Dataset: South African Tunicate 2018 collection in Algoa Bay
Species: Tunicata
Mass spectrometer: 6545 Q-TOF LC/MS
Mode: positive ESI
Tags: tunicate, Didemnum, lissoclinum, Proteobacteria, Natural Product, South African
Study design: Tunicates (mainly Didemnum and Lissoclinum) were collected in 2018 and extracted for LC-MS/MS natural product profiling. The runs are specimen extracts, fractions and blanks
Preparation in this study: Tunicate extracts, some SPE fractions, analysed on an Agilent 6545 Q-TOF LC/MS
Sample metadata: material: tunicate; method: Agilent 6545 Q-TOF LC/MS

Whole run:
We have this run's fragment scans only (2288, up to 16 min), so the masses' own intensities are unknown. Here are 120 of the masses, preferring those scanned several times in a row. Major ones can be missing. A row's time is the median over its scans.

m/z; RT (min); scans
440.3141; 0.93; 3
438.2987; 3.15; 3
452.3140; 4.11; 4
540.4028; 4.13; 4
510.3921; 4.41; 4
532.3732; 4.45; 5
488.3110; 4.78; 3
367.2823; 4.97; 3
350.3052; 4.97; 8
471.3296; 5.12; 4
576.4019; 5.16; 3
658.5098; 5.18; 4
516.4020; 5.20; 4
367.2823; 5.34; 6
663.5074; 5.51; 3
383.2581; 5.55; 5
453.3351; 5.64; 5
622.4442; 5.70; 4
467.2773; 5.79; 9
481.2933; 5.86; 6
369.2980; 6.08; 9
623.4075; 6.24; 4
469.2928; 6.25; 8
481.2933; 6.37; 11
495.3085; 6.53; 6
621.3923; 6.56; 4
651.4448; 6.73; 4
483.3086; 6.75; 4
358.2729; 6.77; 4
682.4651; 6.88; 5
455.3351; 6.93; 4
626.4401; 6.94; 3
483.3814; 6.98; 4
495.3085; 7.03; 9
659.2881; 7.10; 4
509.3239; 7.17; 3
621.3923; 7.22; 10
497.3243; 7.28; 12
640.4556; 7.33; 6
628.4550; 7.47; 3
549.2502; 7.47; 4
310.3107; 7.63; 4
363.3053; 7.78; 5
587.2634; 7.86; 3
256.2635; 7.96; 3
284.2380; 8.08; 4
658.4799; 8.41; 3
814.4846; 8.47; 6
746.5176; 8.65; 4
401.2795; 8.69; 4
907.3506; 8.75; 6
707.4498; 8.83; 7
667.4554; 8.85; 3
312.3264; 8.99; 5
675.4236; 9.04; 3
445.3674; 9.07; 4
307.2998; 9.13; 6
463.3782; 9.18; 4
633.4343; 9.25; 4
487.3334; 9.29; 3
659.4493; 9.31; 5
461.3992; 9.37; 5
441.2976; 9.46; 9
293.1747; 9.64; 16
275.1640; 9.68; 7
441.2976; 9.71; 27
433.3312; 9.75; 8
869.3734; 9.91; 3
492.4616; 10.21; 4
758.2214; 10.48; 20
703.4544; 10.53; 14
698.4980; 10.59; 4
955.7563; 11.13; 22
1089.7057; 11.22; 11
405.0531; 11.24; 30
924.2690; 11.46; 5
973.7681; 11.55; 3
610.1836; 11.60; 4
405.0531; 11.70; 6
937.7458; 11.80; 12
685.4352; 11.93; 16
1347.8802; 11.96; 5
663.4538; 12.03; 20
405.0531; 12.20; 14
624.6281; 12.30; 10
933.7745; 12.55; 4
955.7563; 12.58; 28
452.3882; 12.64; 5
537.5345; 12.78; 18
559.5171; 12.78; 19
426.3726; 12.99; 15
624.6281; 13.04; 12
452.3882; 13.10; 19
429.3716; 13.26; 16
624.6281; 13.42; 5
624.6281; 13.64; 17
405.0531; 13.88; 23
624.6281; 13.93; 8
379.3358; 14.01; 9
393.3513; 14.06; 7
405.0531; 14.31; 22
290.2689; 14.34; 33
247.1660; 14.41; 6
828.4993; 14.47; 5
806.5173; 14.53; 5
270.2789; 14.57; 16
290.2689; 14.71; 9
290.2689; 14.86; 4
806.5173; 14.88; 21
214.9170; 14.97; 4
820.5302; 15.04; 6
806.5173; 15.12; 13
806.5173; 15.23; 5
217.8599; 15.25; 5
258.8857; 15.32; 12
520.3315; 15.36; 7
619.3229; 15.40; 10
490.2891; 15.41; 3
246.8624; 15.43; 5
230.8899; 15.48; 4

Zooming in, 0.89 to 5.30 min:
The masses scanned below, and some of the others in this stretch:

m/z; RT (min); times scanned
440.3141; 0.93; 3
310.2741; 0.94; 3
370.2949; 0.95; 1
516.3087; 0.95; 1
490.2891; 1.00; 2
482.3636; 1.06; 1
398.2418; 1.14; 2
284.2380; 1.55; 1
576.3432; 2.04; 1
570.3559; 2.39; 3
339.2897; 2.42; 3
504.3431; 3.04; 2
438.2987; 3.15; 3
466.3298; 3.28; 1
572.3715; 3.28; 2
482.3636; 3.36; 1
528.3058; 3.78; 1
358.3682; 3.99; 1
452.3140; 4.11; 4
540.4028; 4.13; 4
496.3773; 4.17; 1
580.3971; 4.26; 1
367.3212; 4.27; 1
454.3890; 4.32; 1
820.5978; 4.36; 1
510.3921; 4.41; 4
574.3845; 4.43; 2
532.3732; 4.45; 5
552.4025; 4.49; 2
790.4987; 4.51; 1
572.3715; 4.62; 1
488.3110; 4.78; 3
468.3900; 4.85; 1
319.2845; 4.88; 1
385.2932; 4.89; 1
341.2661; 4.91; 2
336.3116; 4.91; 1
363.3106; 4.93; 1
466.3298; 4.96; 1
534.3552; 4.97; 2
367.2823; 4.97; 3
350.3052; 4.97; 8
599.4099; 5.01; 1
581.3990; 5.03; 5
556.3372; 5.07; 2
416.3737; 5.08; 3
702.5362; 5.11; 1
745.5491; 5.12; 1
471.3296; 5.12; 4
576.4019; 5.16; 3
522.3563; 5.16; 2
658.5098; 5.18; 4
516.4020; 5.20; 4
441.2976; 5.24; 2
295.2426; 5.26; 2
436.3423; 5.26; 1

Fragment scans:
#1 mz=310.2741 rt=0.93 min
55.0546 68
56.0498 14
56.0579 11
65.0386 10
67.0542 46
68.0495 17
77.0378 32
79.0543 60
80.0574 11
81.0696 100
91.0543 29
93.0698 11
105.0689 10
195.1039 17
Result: Composition C19H36NO2+; not identified further.
Peaks:
m/z 105.0689 C8H9+
m/z 93.0698 C7H9+
m/z 91.0543 C7H7+
m/z 81.0696 C6H9+
m/z 79.0543 C6H7+
m/z 77.0378 C6H5+
m/z 68.0495 C4H6N+
m/z 67.0542 C5H7+
m/z 65.0386 C5H5+
m/z 56.0498 C3H6N+
m/z 55.0546 C4H7+

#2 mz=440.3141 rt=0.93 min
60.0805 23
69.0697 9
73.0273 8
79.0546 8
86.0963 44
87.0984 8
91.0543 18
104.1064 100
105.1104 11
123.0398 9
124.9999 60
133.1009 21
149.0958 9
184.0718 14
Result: Likely formula C21H46NO6P ([M+H]+, ion C21H47NO6P+).
Peaks:
m/z 149.0958 C10H13O+
m/z 133.1009 C10H13+
m/z 124.9999 C2H6O4P+
m/z 104.1064 C5H14NO+
m/z 91.0543 C7H7+
m/z 86.0963 C5H12N+
m/z 79.0546 C6H7+
m/z 69.0697 C5H9+
m/z 60.0805 C3H10N+

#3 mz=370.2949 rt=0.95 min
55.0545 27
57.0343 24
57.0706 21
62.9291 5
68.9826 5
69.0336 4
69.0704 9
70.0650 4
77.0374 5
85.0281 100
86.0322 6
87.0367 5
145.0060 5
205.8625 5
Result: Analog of CAR 12:0; mass difference +26.0157, +C2H2. (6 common, 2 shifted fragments) That gives C21H39NO4 ([M+H]+). Treat the relationship as a lead only.
Peaks:
m/z 85.0281 C4H5O2+
m/z 69.0704 C5H9+
m/z 57.0706 C4H9+
m/z 57.0343 C3H5O+
m/z 55.0545 C4H7+

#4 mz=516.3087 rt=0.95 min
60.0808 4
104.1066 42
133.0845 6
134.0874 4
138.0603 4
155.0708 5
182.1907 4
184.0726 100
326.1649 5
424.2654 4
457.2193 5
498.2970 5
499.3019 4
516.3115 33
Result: LPC 18:4, C26H46NO7P, [M+H]+; lysophosphatidylcholine by its class-specific fragments.
Peaks:
m/z 516.3115 C26H47NO7P+ (precursor)
m/z 498.2970 C26H45NO6P+ (H2O lost)
m/z 184.0726 C5H15NO4P+
m/z 182.1907 C12H24N+
m/z 155.0708 C8H11O3+
m/z 104.1066 C5H14NO+
m/z 60.0808 C3H10N+

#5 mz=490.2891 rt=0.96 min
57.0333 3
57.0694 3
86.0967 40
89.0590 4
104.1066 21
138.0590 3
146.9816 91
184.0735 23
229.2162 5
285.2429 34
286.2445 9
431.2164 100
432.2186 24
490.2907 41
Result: Level 3: C22H46NO7P | [M+Na]+ | LPC 14:0 or isomer. The spectrum gives chain length, not branching or attachment site.
Peaks:
m/z 490.2907 C22H46NNaO7P+ (precursor)
m/z 431.2164 C19H37NaO7P+ (C3H9N lost)
m/z 285.2429 C17H33O3+
m/z 146.9816 C2H5NaO4P+
m/z 104.1066 C5H14NO+
m/z 86.0967 C5H12N+
m/z 57.0694 C4H9+

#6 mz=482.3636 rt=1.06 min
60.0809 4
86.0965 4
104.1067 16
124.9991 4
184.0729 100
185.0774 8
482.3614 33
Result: Likely the lipid LPC O-16:0 (C24H52NO6P, [M+H]+).
Peaks:
m/z 482.3614 C24H53NO6P+ (precursor)
m/z 184.0729 C5H15NO4P+
m/z 124.9991 C2H6O4P+
m/z 104.1067 C5H14NO+
m/z 86.0965 C5H12N+
m/z 60.0809 C3H10N+

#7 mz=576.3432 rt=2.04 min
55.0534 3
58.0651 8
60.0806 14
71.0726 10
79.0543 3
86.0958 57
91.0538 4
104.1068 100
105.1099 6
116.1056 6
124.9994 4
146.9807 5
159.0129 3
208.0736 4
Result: By mass alone: 104.1068 C5H14NO+, 86.0958 C5H12N+, 60.0806 C3H10N+, 58.0651 C3H8N+. Often a marker: 104.1068 (choline); isomers are possible.

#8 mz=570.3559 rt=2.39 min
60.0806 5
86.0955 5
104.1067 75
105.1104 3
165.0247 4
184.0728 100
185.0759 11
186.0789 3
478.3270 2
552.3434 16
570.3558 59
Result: Lipid: LPC 22:5 (C30H52NO7P, [M+H]+). The chain is known only by its carbons and double bonds.
Peaks:
m/z 570.3558 C30H53NO7P+ (precursor)
m/z 552.3434 C30H51NO6P+ (H2O lost)
m/z 184.0728 C5H15NO4P+
m/z 104.1067 C5H14NO+
m/z 86.0955 C5H12N+
m/z 60.0806 C3H10N+

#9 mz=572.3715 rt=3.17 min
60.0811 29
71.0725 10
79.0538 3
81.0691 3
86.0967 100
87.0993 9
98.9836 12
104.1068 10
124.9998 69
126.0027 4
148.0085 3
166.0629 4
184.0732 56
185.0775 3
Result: [M+H]+ of LPC 22:4, C30H54NO7P (rule-based lipid annotation). Double-bond position and branching are not determined.
Peaks:
m/z 184.0732 C5H15NO4P+
m/z 166.0629 C5H13NO3P+
m/z 124.9998 C2H6O4P+
m/z 104.1068 C5H14NO+
m/z 98.9836 H4O4P+
m/z 86.0967 C5H12N+
m/z 60.0811 C3H10N+

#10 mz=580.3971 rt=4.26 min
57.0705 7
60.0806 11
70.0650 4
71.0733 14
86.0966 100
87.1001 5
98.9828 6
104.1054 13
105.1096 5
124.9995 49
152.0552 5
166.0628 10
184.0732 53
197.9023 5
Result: Formula candidates: C29H59NO8P+, score 0.61. Top candidate: [M+H]+ of C29H58NO8P. Assuming C29H59NO8P+: assigned product ions: 184.0732 C5H15NO4P+, 166.0628 C5H13NO3P+, 152.0552 C4H10NO5+, 124.9995 C2H6O4P+, 86.0966 C5H12N+, 70.0650 C4H8N+, 60.0806 C3H10N+, 57.0705 C4H9+.

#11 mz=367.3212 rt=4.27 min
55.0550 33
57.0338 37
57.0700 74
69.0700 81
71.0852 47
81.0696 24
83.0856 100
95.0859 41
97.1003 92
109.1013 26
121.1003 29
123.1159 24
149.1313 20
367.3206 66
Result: [M+H-H2O]+ of MG 20:1, C23H44O4.
Peaks:
m/z 367.3206 C23H43O3+ (precursor)
m/z 123.1159 C9H15+
m/z 121.1003 C9H13+
m/z 109.1013 C8H13+
m/z 97.1003 C7H13+
m/z 95.0859 C7H11+
m/z 83.0856 C6H11+
m/z 81.0696 C6H9+
m/z 71.0852 C5H11+
m/z 69.0700 C5H9+
m/z 57.0700 C4H9+
m/z 57.0338 C3H5O+
m/z 55.0550 C4H7+

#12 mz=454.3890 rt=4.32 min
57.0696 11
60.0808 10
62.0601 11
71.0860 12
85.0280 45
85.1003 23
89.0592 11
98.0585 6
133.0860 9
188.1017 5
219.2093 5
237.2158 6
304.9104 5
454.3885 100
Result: Composition C27H52NO4+; not identified further.
Peaks:
m/z 454.3885 C27H52NO4+ (precursor)
m/z 85.1003 C6H13+
m/z 85.0280 C4H5O2+
m/z 71.0860 C5H11+
m/z 62.0601 C2H8NO+
m/z 60.0808 C3H10N+
m/z 57.0696 C4H9+

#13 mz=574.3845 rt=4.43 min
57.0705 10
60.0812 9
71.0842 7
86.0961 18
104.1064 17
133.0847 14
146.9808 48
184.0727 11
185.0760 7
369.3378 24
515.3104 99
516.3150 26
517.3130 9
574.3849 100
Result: Likely formula C28H58NO7P ([M+Na]+, ion C28H58NNaO7P+). Class: Glycerophospholipids.
Peaks:
m/z 574.3849 C28H58NNaO7P+ (precursor)
m/z 515.3104 C25H49NaO7P+ (C3H9N lost)
m/z 369.3378 C23H45O3+
m/z 146.9808 C2H5NaO4P+
m/z 104.1064 C5H14NO+
m/z 86.0961 C5H12N+
m/z 60.0812 C3H10N+
m/z 57.0705 C4H9+

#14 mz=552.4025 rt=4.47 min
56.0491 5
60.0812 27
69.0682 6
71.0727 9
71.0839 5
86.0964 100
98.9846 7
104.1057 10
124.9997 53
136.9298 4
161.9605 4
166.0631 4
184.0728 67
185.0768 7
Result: Elutes with scan 13, and the two masses fit one molecule, C28H58NO7P, as [M+Na]+ there and [M+H]+ here. Fragments are those of a lysophosphatidylcholine. Mass fits LPC 20:0, C28H58NO7P, as [M+H]+. The spectrum gives chain length, not branching or attachment site.
Peaks:
m/z 184.0728 C5H15NO4P+
m/z 166.0631 C5H13NO3P+
m/z 124.9997 C2H6O4P+
m/z 98.9846 H4O4P+
m/z 86.0964 C5H12N+
m/z 60.0812 C3H10N+
m/z 56.0491 C3H6N+

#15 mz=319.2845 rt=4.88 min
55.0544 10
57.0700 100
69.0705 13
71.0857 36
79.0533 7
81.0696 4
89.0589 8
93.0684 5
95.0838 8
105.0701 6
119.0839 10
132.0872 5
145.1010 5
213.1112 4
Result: Likely formula C18H38O4 ([M+H]+, ion C18H39O4+).
Peaks:
m/z 105.0701 C8H9+
m/z 81.0696 C6H9+
m/z 79.0533 C6H7+
m/z 71.0857 C5H11+
m/z 69.0705 C5H9+
m/z 57.0700 C4H9+
m/z 55.0544 C4H7+
Possible structures for C18H38O4 [M+H]+ (probability):
Triethylene Glycol Monododecyl Ether, CCCCCCCCCCCCOCCOCCOCCO 0.21
something else 0.79

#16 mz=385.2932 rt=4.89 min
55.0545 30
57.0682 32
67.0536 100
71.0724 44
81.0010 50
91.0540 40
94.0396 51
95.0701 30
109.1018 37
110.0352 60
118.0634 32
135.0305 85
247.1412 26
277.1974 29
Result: Best ion formula, uncertain: C20H42NaO5+. Another ion of the same compound would help confirm this.

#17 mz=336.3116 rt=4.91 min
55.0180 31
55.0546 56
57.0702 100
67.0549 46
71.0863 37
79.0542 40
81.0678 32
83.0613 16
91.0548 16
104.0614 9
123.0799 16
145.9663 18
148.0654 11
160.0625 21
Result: Elutes with scan 15, and the two masses fit one molecule, C18H38O4, as [M+H]+ there and [M+NH4]+ here. [M+NH4]+ of C18H38O4; a weak lead is Triethylene Glycol Monododecyl Ether, CCCCCCCCCCCCOCCOCCOCCO or something close to it. Class: Organooxygen compounds. A better scan would help confirm this.
Peaks:
m/z 123.0799 C8H11O+
m/z 91.0548 C7H7+
m/z 79.0542 C6H7+
m/z 71.0863 C5H11+
m/z 67.0549 C5H7+
m/z 57.0702 C4H9+
m/z 55.0546 C4H7+
m/z 55.0180 C3H3O+

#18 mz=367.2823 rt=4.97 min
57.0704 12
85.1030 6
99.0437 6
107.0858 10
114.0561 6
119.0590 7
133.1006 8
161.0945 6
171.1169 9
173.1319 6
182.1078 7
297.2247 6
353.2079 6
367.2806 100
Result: By mass alone: 133.1006 C10H13+, 107.0858 C8H11+, 57.0704 C4H9+.

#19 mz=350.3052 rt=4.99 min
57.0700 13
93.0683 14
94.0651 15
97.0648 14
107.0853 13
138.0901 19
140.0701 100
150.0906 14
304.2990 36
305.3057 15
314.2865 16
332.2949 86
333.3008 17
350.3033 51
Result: Composition C22H40NO2+; not identified further.
Peaks:
m/z 350.3033 C22H40NO2+ (precursor)
m/z 332.2949 C22H38NO+ (H2O lost)
m/z 304.2990 C21H38N+ (CH2O2 lost)
m/z 150.0906 C9H12NO+
m/z 140.0701 C7H10NO2+
m/z 107.0853 C8H11+
m/z 97.0648 C6H9O+
m/z 94.0651 C6H8N+
m/z 57.0700 C4H9+

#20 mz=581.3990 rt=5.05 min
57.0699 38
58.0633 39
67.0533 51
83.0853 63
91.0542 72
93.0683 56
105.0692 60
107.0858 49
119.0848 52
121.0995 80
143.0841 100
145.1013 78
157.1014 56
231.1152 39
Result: By mass alone: 157.1014 C12H13+, 145.1013 C11H13+, 119.0848 C9H11+, 107.0858 C8H11+, 105.0692 C8H9+, 91.0542 C7H7+, 83.0853 C6H11+, 67.0533 C5H7+, 57.0699 C4H9+. Often a marker: 91.0542 (benzyl or tropylium); isomers are possible.

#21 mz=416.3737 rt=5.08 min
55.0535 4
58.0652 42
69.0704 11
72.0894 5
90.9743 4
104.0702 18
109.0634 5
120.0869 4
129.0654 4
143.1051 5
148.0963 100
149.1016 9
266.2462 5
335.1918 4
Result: Best ion formula, uncertain: C24H50NO4+.
Peaks:
m/z 148.0963 C6H14NO3+
m/z 104.0702 C4H10NO2+
m/z 69.0704 C5H9+
m/z 58.0652 C3H8N+

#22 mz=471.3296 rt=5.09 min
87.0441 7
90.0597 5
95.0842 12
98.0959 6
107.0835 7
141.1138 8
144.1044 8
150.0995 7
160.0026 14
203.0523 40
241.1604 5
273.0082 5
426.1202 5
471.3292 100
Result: Best ion formula, uncertain: C24H48NaO7+.

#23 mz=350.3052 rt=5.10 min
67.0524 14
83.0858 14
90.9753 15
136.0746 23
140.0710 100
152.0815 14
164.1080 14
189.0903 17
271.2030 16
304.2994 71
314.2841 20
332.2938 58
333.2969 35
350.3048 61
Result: Composition C22H40NO2+; not identified further.
Peaks:
m/z 350.3048 C22H40NO2+ (precursor)
m/z 332.2938 C22H38NO+ (H2O lost)
m/z 314.2841 C22H36N+ (2 H2O lost)
m/z 304.2994 C21H38N+ (CH2O2 lost)
m/z 140.0710 C7H10NO2+
m/z 83.0858 C6H11+

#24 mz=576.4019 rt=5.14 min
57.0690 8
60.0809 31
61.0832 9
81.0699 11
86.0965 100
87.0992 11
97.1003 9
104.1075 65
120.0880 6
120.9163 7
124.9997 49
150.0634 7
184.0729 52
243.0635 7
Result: Lipid: LPC 22:2 (C30H58NO7P, [M+H]+). Double-bond position and branching are not determined.
Peaks:
m/z 243.0635 C7H16O7P+
m/z 184.0729 C5H15NO4P+
m/z 124.9997 C2H6O4P+
m/z 104.1075 C5H14NO+
m/z 97.1003 C7H13+
m/z 86.0965 C5H12N+
m/z 81.0699 C6H9+
m/z 60.0809 C3H10N+
m/z 57.0690 C4H9+

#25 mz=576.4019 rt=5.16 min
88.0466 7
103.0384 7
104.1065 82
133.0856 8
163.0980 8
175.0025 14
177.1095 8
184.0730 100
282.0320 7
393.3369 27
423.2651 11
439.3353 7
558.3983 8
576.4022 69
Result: lysophosphatidylcholine; LPC 22:2; C30H58NO7P; [M+H]+.
Peaks:
m/z 576.4022 C30H59NO7P+ (precursor)
m/z 393.3369 C25H45O3+
m/z 184.0730 C5H15NO4P+
m/z 104.1065 C5H14NO+
m/z 103.0384 C4H7O3+

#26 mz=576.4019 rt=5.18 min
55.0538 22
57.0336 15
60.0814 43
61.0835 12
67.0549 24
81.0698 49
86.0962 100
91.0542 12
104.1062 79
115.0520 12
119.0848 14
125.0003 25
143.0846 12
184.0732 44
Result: Level 3: LPC 22:2 | C30H58NO7P | [M+H]+.
Peaks:
m/z 184.0732 C5H15NO4P+
m/z 143.0846 C11H11+
m/z 125.0003 C2H6O4P+
m/z 119.0848 C9H11+
m/z 104.1062 C5H14NO+
m/z 91.0542 C7H7+
m/z 86.0962 C5H12N+
m/z 81.0698 C6H9+
m/z 67.0549 C5H7+
m/z 60.0814 C3H10N+
m/z 57.0336 C3H5O+
m/z 55.0538 C4H7+

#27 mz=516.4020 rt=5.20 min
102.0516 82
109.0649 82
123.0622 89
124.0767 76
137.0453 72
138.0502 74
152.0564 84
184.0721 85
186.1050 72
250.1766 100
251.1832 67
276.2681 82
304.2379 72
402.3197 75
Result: By mass alone: 109.0649 C7H9O+.

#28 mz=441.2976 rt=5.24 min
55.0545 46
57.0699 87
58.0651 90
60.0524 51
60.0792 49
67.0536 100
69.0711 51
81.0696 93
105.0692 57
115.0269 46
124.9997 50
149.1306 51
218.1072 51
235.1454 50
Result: By mass alone: 105.0692 C8H9+, 81.0696 C6H9+, 67.0536 C5H7+, 58.0651 C3H8N+, 57.0699 C4H9+, 55.0545 C4H7+.

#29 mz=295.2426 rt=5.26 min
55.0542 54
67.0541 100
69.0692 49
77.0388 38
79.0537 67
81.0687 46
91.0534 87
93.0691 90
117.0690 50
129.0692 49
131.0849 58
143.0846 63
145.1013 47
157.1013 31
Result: Best ion formula, uncertain: C22H31+.
Peaks:
m/z 157.1013 C12H13+
m/z 145.1013 C11H13+
m/z 143.0846 C11H11+
m/z 131.0849 C10H11+
m/z 129.0692 C10H9+
m/z 117.0690 C9H9+
m/z 93.0691 C7H9+
m/z 91.0534 C7H7+
m/z 79.0537 C6H7+
m/z 77.0388 C6H5+
m/z 69.0692 C5H9+
m/z 67.0541 C5H7+
m/z 55.0542 C4H7+

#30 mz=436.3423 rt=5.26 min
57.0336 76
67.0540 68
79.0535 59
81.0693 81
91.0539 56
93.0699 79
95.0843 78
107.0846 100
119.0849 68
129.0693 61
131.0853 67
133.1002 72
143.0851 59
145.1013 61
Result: Tentatively the lipid MG 23:5 (C26H42O4, [M+NH4]+).
Peaks:
m/z 145.1013 C11H13+
m/z 143.0851 C11H11+
m/z 133.1002 C10H13+
m/z 131.0853 C10H11+
m/z 129.0693 C10H9+
m/z 119.0849 C9H11+
m/z 107.0846 C8H11+
m/z 93.0699 C7H9+
m/z 91.0539 C7H7+
m/z 81.0693 C6H9+
m/z 79.0535 C6H7+
m/z 67.0540 C5H7+
m/z 57.0336 C3H5O+

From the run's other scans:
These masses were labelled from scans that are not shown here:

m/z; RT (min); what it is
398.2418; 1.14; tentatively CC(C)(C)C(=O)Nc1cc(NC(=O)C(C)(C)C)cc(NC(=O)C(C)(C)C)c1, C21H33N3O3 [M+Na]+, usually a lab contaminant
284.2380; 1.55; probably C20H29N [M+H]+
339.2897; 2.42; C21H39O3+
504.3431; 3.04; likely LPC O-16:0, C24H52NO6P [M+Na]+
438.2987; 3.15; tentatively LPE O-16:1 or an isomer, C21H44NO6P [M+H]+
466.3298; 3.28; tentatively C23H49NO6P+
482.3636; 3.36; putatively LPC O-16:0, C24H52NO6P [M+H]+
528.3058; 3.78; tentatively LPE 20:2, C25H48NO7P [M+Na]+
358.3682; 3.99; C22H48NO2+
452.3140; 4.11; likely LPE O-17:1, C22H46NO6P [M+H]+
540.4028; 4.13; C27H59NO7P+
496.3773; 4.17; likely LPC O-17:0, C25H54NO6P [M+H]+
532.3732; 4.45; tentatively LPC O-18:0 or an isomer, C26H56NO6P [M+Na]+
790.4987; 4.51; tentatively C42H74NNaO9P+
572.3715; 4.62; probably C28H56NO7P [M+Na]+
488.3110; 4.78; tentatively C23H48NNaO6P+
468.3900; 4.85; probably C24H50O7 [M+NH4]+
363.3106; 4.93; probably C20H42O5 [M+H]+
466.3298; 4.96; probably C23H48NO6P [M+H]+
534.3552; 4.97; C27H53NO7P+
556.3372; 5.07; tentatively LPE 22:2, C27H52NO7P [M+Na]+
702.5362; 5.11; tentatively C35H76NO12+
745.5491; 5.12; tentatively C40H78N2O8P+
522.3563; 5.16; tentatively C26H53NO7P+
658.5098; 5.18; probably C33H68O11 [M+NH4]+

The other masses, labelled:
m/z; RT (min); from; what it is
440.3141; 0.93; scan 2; probably C21H46NO6P [M+H]+
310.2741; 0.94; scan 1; C19H36NO2+
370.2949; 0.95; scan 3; probably C21H39NO4 [M+H]+
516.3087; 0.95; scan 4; LPC 18:4, C26H46NO7P [M+H]+
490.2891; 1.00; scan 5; tentatively LPC 14:0 or an isomer, C22H46NO7P [M+Na]+
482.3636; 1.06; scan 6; likely LPC O-16:0, C24H52NO6P [M+H]+
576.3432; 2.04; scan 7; not assigned
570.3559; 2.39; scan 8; LPC 22:5, C30H52NO7P [M+H]+
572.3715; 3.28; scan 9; LPC 22:4, C30H54NO7P [M+H]+
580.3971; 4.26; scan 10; not assigned
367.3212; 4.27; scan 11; MG 20:1, C23H44O4 [M+H-H2O]+
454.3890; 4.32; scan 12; C27H52NO4+
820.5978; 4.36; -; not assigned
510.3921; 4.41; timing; probably [M+H]+ of the molecule that gives 532.3732 (tentatively LPC O-18:0 or an isomer)
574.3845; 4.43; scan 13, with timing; probably [M+Na]+ of the molecule that gives 552.4025 (LPC 20:0)
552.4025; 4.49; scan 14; LPC 20:0, C28H58NO7P [M+H]+
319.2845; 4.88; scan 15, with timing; probably [M+H]+ of the molecule that gives 336.3116 (tentatively Triethylene Glycol Monododecyl Ether or an isomer), usually a lab contaminant
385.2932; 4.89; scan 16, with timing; probably [M+Na]+ of the molecule that gives 363.3106 (C20H42O5)
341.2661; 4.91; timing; probably [M+Na]+ of the molecule that gives 336.3116 (tentatively Triethylene Glycol Monododecyl Ether or an isomer), usually a lab contaminant
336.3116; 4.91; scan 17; tentatively Triethylene Glycol Monododecyl Ether or an isomer, C18H38O4 [M+NH4]+, usually a lab contaminant
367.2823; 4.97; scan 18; not assigned
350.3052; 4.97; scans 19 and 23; C22H40NO2+
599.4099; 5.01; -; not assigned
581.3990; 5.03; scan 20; not assigned
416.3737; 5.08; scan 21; tentatively C24H50NO4+
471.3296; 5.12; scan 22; tentatively C24H48NaO7+
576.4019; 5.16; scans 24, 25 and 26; LPC 22:2, C30H58NO7P [M+H]+
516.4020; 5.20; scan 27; not assigned
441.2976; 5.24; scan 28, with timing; probably [M+Na]+ of the molecule that gives 436.3423 (tentatively MG 23:5)
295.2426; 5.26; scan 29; tentatively C22H31+
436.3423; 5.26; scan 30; tentatively MG 23:5, C26H42O4 [M+NH4]+

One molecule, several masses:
- At 4.45 min, 2 masses probably come from one molecule, tentatively LPC O-18:0 or an isomer (C26H56NO6P): 532.3732 [M+Na]+ and 510.3921 [M+H]+.
- At 4.49 min, 2 masses probably come from one molecule, LPC 20:0 (C28H58NO7P): 552.4025 [M+H]+ and 574.3845 [M+Na]+.
- At 4.91 min, 3 masses probably come from one molecule, tentatively Triethylene Glycol Monododecyl Ether or an isomer (C18H38O4), usually a lab contaminant: 336.3116 [M+NH4]+, 319.2845 [M+H]+ and 341.2661 [M+Na]+.
- At 4.93 min, 2 masses probably come from one molecule, C20H42O5: 363.3106 [M+H]+ and 385.2932 [M+Na]+.
- At 5.26 min, 2 masses probably come from one molecule, tentatively MG 23:5 (C26H42O4): 436.3423 [M+NH4]+ and 441.2976 [M+Na]+.